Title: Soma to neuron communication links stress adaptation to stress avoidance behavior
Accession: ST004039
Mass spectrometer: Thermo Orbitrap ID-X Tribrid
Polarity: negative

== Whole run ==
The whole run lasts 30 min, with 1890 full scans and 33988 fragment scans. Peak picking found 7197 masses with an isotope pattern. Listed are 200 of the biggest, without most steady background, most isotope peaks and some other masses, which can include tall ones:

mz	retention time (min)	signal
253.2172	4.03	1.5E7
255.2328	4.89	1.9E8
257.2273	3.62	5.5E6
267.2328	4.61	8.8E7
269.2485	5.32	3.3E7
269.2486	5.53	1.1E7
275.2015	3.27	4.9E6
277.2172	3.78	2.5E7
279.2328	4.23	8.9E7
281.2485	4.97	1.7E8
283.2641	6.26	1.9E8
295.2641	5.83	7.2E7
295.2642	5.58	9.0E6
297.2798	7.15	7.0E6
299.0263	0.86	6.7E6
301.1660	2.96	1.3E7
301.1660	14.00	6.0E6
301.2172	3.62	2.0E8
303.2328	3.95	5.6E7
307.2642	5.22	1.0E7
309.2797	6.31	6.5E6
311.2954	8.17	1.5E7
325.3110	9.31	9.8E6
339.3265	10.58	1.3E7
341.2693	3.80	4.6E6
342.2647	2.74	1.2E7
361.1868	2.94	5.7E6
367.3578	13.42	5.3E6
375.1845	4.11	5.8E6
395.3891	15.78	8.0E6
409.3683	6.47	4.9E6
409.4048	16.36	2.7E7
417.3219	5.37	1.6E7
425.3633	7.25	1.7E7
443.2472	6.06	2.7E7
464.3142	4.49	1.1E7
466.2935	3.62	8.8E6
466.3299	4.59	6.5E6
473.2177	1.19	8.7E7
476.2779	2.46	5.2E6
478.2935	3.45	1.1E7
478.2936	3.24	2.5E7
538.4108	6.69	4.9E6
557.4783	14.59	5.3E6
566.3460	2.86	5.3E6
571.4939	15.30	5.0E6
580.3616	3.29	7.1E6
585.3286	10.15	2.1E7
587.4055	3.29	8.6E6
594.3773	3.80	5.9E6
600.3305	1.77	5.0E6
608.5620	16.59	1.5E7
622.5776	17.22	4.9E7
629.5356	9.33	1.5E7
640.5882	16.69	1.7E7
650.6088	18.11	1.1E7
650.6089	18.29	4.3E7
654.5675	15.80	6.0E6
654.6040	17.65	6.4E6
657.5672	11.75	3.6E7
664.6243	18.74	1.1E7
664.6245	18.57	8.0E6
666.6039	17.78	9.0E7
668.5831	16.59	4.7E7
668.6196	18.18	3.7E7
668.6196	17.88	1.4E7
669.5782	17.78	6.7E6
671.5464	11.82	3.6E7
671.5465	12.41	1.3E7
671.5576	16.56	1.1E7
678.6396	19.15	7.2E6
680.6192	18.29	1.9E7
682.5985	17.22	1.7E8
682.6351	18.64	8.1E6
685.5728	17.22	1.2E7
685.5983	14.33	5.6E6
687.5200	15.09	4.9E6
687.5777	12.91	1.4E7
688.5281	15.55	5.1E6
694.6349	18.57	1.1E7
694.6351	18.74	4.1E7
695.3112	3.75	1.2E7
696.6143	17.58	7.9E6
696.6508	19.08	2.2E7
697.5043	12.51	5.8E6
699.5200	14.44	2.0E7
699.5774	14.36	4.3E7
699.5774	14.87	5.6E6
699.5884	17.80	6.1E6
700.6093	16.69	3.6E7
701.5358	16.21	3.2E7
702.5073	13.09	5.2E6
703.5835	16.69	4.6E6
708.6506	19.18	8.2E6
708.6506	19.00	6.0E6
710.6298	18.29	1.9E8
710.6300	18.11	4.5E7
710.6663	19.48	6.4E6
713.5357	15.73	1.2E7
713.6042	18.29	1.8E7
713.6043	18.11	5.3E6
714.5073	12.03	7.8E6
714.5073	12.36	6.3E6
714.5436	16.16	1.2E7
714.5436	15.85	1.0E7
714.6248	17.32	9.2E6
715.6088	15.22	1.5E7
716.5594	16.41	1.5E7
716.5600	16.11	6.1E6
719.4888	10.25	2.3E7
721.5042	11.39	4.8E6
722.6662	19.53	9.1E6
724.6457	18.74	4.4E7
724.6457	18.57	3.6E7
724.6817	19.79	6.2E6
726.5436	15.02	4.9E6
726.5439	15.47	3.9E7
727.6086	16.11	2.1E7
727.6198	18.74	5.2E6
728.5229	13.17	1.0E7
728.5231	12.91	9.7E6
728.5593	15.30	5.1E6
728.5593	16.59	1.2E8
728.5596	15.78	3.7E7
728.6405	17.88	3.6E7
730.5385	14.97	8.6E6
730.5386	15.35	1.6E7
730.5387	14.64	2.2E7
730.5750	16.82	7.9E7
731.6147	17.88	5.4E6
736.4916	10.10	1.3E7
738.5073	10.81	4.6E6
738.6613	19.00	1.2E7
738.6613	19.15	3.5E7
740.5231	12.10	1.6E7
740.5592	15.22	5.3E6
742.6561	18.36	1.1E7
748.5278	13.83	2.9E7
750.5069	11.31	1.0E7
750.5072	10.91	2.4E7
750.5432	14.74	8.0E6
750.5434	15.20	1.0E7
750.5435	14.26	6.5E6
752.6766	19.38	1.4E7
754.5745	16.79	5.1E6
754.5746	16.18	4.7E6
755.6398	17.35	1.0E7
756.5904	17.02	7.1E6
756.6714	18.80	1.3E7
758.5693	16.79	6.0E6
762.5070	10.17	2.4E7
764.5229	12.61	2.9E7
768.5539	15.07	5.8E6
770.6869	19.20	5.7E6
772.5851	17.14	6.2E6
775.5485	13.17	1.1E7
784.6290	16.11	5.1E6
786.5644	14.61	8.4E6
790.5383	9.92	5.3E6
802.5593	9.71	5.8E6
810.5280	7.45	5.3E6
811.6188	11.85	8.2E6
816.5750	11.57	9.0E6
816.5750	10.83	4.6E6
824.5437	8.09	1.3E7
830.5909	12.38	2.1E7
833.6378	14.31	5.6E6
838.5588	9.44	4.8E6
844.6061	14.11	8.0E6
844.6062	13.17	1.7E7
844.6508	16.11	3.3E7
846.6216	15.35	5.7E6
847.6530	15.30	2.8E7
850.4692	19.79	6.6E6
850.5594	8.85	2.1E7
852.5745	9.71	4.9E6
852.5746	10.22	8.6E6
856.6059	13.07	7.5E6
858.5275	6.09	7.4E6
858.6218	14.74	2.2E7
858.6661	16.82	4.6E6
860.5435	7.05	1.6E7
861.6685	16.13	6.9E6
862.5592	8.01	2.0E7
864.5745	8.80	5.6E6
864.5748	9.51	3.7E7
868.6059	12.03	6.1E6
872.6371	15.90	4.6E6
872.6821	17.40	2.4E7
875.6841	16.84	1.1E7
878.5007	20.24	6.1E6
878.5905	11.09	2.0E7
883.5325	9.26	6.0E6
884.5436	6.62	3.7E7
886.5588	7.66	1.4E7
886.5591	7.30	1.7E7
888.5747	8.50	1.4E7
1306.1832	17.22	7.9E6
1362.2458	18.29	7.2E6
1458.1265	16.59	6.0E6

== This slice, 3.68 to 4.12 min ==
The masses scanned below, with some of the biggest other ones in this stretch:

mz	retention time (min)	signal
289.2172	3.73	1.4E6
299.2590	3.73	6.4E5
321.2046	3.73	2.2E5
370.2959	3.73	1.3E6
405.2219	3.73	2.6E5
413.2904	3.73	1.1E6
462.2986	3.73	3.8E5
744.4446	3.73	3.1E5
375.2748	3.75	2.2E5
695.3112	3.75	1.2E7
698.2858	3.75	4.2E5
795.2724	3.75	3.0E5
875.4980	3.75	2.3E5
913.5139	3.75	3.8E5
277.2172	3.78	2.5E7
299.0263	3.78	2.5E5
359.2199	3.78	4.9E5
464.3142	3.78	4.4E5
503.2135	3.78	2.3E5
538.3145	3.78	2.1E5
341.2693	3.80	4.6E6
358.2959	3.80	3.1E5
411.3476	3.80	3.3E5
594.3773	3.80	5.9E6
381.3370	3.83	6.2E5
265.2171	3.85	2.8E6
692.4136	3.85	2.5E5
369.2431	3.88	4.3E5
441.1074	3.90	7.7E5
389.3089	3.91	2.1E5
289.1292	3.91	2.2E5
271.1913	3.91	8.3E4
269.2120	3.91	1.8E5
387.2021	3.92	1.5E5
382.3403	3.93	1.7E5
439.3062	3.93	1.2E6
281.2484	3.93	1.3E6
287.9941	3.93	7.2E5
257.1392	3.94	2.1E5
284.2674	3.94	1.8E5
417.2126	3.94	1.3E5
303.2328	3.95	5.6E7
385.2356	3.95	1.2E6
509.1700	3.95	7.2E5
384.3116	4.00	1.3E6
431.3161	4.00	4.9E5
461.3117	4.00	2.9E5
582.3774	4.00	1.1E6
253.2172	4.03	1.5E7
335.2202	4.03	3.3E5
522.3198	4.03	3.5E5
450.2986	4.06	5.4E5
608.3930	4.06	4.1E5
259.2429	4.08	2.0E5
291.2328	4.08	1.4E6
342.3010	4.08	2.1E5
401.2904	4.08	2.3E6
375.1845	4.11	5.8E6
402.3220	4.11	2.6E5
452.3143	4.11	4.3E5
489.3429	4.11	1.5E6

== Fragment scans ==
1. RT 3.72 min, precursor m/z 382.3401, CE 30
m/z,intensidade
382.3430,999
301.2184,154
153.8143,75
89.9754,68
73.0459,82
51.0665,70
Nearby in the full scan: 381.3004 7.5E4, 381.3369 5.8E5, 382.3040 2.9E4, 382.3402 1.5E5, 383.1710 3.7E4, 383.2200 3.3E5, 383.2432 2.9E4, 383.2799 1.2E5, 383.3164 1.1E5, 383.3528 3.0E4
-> Best ion formula, uncertain: C24H45O3-. The selected precursor is its M+1 isotope peak.

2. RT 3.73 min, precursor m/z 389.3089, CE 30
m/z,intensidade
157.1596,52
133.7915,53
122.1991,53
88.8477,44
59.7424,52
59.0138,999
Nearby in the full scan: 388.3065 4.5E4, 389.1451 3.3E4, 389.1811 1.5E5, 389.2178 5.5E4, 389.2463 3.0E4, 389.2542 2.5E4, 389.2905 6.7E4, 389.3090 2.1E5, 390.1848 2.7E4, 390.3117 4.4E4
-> Ion formula C21H42NO5-; adduct and structure open. The selected precursor is its M+1 isotope peak. The spectrum may be mixed.

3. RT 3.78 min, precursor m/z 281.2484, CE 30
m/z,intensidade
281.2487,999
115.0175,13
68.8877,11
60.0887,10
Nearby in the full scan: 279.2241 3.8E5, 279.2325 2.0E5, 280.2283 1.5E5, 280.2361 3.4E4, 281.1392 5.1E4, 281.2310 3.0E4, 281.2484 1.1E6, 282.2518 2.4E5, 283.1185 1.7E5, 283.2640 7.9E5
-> Ion formula C18H33O2-; adduct and structure open. A better scan would help confirm this.

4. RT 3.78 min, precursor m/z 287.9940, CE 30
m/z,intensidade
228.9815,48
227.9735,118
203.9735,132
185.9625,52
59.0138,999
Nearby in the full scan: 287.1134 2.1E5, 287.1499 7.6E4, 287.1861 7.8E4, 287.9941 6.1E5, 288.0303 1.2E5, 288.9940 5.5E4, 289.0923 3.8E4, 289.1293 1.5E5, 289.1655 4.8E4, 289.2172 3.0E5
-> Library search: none. Ranked ion formulas (unconfirmed): C8H8N3O5P2-, score 0.36. Losses from the precursor: C2H4O2 to 227.9735.

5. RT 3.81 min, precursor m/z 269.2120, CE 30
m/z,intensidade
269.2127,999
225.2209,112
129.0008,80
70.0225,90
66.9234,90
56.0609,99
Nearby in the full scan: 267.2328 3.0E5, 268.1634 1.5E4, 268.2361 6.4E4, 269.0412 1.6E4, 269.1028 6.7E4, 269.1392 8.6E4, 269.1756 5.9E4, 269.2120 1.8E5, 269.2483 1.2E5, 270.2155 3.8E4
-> Ion formula C16H29O3-; adduct and structure open. A better scan would help confirm this. The spectrum may be mixed.

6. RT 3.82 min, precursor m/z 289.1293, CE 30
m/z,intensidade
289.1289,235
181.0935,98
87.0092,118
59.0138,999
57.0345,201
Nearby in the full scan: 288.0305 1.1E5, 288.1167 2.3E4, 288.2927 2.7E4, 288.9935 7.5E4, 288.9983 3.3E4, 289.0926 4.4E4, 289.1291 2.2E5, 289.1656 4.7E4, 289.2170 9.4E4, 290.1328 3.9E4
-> Best ion formula, uncertain: C13H21O7-. The spectrum may be mixed.
Assigned peaks:
57.0345 = C3H5O-
59.0138 = C2H3O2-
87.0092 = C3H3O3-
289.1289 = C13H21O7- precursor

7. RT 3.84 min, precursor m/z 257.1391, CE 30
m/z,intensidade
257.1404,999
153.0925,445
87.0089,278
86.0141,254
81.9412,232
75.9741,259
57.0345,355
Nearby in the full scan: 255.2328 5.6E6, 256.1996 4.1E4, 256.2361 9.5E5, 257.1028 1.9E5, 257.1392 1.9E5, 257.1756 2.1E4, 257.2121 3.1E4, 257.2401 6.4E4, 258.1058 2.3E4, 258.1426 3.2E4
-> Best ion formula, uncertain: C13H21O5-. The spectrum may be mixed.
Assigned peaks:
57.0345 = C3H5O-
87.0089 = C3H3O3- loss of C10H18O2
153.0925 = C9H13O2- loss of C4H8O3
257.1404 = C13H21O5- precursor

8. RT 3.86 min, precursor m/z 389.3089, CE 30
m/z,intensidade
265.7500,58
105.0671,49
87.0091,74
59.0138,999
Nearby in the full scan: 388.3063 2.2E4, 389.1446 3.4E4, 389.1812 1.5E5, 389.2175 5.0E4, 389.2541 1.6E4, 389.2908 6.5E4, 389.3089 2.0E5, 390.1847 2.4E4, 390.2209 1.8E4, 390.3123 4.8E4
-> Ion formula C21H42NO5-; adduct and structure open. The selected precursor is its M+1 isotope peak. The spectrum may be mixed.

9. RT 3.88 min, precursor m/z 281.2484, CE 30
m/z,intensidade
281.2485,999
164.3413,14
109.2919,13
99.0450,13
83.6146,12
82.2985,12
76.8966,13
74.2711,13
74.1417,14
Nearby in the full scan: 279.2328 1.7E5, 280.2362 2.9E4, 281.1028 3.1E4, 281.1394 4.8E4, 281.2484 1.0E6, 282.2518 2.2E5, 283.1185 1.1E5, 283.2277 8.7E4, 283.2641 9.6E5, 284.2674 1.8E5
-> Best ion formula, uncertain: C18H33O2-. A better scan would help confirm this.

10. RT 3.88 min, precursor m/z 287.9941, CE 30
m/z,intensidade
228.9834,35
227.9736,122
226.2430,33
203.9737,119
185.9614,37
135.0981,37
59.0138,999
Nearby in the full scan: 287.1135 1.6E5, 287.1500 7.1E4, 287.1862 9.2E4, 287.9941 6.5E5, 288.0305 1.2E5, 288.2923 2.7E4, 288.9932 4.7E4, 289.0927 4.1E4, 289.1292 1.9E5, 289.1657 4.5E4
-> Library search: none. Ranked ion formulas (unconfirmed): C8H8N3O5P2-, score 0.50. The first would be C8H9N3O5P2 as [M-H]-. If C8H8N3O5P2-: assigned ions: 227.9736 C6H4N3O3P2-, 203.9737 C4H4N3O3P2-, 59.0138 C2H3O2-. Losses from the precursor: C2H4O2 to 227.9736.

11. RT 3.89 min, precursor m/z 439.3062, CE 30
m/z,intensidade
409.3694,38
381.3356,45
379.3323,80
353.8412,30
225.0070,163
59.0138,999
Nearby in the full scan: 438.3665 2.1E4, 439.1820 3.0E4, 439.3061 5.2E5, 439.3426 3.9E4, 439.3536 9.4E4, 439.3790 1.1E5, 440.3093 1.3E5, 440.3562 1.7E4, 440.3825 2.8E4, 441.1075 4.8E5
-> Best ion formula, uncertain: C25H43O6-. A better scan would help confirm this.
Assigned peaks:
59.0138 = C2H3O2-

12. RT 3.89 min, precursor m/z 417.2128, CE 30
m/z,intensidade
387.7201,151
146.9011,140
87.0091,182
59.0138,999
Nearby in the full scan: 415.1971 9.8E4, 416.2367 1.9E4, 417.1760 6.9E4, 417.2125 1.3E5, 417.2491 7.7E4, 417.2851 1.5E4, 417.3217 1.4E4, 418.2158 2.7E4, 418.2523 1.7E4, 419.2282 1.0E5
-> Ion formula C20H33O9-; adduct and structure open. A better scan would help confirm this. The spectrum may be mixed.
Assigned peaks:
59.0138 = C2H3O2-
87.0091 = C3H3O3-

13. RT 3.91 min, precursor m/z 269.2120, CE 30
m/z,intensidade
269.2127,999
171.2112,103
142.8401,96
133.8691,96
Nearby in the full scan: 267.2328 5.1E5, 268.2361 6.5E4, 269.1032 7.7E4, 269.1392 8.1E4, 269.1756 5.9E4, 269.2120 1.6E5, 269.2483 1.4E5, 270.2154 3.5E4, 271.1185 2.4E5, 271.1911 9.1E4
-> Best ion formula, uncertain: C16H29O3-. The spectrum may be mixed.

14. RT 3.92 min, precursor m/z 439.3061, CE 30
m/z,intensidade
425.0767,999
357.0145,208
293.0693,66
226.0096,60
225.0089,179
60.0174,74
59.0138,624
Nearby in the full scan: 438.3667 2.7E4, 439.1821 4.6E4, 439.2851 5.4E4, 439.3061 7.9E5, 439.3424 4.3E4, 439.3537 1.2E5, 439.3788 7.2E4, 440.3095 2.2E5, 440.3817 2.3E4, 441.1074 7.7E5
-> Best ion formula, uncertain: C25H43O6-. A better scan would help confirm this. Much of the strong signal is not assigned to this ion.

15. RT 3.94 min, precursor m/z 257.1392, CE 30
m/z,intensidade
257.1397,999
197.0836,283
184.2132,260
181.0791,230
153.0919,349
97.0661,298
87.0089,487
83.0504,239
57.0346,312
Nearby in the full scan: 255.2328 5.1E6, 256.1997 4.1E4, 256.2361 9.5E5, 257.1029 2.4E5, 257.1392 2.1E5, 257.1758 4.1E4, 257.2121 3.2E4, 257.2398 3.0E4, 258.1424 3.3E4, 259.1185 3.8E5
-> Best ion formula, uncertain: C13H21O5-. The spectrum may be mixed.
Ranked candidates for C13H22O5 [M-H]-:
3,7-dihydroxy-4,8-dimethyl-5-oxoundec-10-enoic acid, C=CCC(C)C(O)CC(=O)C(C)C(O)CC(=O)O, p=0.16
7-methyl-4-oxo-6-propan-2-yloxycarbonyloctanoic acid, CC(C)OC(=O)C(CC(=O)CCC(=O)O)C(C)C, p=0.05
something else, p=0.79
Assigned peaks:
57.0346 = C3H5O-
83.0504 = C5H7O- loss of C8H14O4
87.0089 = C3H3O3- loss of C10H18O2
97.0661 = C6H9O- loss of C7H12O4
153.0919 = C9H13O2- loss of C4H8O3
257.1397 = C13H21O5- precursor

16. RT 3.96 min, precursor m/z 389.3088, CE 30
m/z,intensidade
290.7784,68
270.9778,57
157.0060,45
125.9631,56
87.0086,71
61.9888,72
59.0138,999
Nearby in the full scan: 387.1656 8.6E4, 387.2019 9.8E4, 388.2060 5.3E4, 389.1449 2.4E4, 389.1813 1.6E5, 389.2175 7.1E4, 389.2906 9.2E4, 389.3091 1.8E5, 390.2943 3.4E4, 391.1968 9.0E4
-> Best ion formula, uncertain: C21H42NO5-. The selected precursor is its M+1 isotope peak. The spectrum may be mixed.

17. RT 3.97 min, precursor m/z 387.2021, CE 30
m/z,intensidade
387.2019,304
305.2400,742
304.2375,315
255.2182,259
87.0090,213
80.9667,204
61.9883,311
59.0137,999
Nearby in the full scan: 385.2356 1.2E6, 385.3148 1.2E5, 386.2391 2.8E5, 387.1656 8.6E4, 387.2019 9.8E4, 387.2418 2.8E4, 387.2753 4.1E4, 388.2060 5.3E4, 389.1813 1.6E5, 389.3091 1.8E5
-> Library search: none. Formula: undetermined. The spectrum may be mixed.

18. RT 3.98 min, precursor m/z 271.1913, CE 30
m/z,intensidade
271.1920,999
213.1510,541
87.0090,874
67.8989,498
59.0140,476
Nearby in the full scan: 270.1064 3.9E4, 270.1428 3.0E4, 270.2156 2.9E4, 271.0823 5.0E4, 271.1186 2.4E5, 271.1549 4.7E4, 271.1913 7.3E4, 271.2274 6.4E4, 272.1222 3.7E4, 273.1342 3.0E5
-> Best ion formula, uncertain: C15H27O4-. The spectrum may be mixed.
Assigned peaks:
59.0140 = C2H3O2-
87.0090 = C3H3O3- loss of C12H24O
271.1920 = C15H27O4- precursor

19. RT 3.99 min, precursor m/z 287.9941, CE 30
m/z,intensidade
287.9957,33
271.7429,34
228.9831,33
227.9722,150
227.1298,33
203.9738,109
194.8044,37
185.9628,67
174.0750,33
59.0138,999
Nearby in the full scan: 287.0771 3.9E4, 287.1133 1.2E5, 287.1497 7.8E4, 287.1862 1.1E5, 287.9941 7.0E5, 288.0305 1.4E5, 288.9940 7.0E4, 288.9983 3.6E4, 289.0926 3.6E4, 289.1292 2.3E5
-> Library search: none. Ranked ion formulas (unconfirmed): C8H8N3O5P2-, score 0.16. Losses from the precursor: C2H4O2 to 227.9722.

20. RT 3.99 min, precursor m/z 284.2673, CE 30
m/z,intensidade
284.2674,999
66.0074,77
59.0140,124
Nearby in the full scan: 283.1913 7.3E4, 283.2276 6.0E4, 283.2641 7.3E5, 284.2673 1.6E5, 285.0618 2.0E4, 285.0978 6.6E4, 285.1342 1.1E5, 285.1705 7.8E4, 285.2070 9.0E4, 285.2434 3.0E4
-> Ion C18H35O2-, likely [M-H]- of C18H36O2; structure open. The selected precursor is its M+1 isotope peak.

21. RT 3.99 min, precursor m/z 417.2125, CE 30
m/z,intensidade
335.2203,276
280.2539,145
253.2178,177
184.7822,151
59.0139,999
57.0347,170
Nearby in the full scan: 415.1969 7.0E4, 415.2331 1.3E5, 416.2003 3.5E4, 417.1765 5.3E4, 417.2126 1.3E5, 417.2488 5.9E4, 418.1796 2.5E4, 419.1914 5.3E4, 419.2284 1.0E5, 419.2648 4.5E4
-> Best ion formula, uncertain: C20H33O9-. A better scan would help confirm this.
Assigned peaks:
57.0347 = C3H5O-
59.0139 = C2H3O2-
253.2178 = C16H29O2- loss of C4H4O7

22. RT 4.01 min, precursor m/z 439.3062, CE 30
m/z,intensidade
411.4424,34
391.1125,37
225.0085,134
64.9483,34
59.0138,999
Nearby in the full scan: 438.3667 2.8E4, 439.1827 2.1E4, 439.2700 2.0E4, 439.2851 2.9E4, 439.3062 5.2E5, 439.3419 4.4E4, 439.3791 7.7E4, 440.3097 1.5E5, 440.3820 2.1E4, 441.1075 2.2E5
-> Best ion formula, uncertain: C25H43O6-.
Assigned peaks:
59.0138 = C2H3O2-

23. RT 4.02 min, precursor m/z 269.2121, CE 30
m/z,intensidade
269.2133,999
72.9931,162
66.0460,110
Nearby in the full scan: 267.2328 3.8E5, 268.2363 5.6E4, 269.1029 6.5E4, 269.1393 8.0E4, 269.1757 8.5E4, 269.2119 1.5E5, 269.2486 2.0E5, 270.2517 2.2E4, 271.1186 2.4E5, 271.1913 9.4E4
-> Best ion formula, uncertain: C16H29O3-. A better scan would help confirm this. The spectrum may be mixed.
Assigned peaks:
72.9931 = C2HO3- loss of C14H28
269.2133 = C16H29O3- precursor

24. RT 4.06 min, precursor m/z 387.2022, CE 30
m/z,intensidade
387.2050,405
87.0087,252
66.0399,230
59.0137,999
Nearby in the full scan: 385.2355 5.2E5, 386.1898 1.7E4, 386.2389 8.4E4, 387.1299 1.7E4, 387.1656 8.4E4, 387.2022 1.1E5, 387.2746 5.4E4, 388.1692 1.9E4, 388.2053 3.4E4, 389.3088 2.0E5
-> Best ion formula, uncertain: C19H31O8-. The spectrum may be mixed.
Assigned peaks:
59.0137 = C2H3O2-
87.0087 = C3H3O3-
387.2050 = C19H31O8- precursor

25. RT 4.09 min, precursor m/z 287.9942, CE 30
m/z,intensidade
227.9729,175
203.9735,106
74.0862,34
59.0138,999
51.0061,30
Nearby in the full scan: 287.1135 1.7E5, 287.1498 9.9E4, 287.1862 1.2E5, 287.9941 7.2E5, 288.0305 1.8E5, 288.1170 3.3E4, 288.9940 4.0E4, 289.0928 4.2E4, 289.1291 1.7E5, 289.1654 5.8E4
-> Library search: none. Ranked ion formulas (unconfirmed): C8H8N3O5P2-, score 0.26. Losses from the precursor: C2H4O2 to 227.9729.

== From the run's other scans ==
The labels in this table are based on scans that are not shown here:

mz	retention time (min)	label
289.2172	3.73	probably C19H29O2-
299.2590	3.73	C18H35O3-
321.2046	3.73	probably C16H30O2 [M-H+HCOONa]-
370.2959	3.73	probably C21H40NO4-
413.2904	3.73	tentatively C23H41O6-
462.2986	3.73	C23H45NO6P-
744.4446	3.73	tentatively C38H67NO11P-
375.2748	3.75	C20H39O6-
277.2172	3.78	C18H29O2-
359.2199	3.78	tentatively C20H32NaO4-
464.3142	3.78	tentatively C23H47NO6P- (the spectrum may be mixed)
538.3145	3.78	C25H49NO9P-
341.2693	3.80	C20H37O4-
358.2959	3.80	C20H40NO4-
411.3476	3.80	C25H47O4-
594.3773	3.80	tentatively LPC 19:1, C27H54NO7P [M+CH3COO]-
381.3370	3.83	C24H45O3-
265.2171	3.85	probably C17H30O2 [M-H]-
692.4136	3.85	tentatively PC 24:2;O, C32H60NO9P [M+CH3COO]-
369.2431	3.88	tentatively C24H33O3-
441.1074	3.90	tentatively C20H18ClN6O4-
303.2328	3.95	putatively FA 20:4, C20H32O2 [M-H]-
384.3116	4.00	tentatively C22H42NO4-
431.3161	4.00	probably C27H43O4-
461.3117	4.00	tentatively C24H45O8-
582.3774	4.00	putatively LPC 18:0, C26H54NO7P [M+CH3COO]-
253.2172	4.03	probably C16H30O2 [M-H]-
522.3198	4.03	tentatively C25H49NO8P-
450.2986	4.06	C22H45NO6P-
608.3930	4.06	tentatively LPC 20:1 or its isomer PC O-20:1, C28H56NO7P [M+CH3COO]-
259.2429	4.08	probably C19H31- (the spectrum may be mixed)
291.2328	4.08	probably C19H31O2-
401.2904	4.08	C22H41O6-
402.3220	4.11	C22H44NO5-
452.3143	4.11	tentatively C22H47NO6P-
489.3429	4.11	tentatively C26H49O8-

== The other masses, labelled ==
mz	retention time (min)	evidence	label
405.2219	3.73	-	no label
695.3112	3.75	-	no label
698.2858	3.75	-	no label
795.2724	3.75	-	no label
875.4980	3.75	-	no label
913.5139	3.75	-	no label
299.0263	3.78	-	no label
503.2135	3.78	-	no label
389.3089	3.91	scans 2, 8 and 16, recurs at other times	perhaps an isotope peak of C21H42NO5- (perhaps background, or a peak's tail)
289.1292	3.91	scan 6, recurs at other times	tentatively C13H21O7- (the spectrum may be mixed) (perhaps background, or a peak's tail)
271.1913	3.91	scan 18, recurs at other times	tentatively C15H27O4- (the spectrum may be mixed) (perhaps background, or a peak's tail)
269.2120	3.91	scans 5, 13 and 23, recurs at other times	probably C16H29O3- (the spectrum may be mixed) (perhaps background, or a peak's tail)
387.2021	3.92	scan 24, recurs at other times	tentatively C19H31O8- (the spectrum may be mixed) (perhaps background, or a peak's tail)
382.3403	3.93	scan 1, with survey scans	probably an isotope peak of 381.3370
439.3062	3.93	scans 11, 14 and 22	tentatively C25H43O6-
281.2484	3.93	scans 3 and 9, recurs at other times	probably C18H33O2- (perhaps background, or a peak's tail)
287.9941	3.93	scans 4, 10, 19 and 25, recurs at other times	no label (perhaps background, or a peak's tail)
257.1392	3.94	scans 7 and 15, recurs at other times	tentatively C13H21O5- (the spectrum may be mixed) (perhaps background, or a peak's tail)
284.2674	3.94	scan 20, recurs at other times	perhaps an isotope peak of C18H35O2- (perhaps background, or a peak's tail)
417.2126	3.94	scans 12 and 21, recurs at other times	probably C20H33O9- (the spectrum may be mixed) (perhaps background, or a peak's tail)
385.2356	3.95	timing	probably [M-H+CH3COONa]- of the molecule that gives 303.2328 (putatively FA 20:4)
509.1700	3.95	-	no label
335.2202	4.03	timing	probably [M-H+CH3COONa]- of the molecule that gives 253.2172 (C16H30O2)
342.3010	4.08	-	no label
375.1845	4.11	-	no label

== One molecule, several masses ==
- At 3.95 min, 2 masses probably come from one molecule, putatively FA 20:4 (C20H32O2): 303.2328 [M-H]- and 385.2356 [M-H+CH3COONa]-.
- At 4.03 min, 2 masses probably come from one molecule, C16H30O2: 253.2172 [M-H]- and 335.2202 [M-H+CH3COONa]-.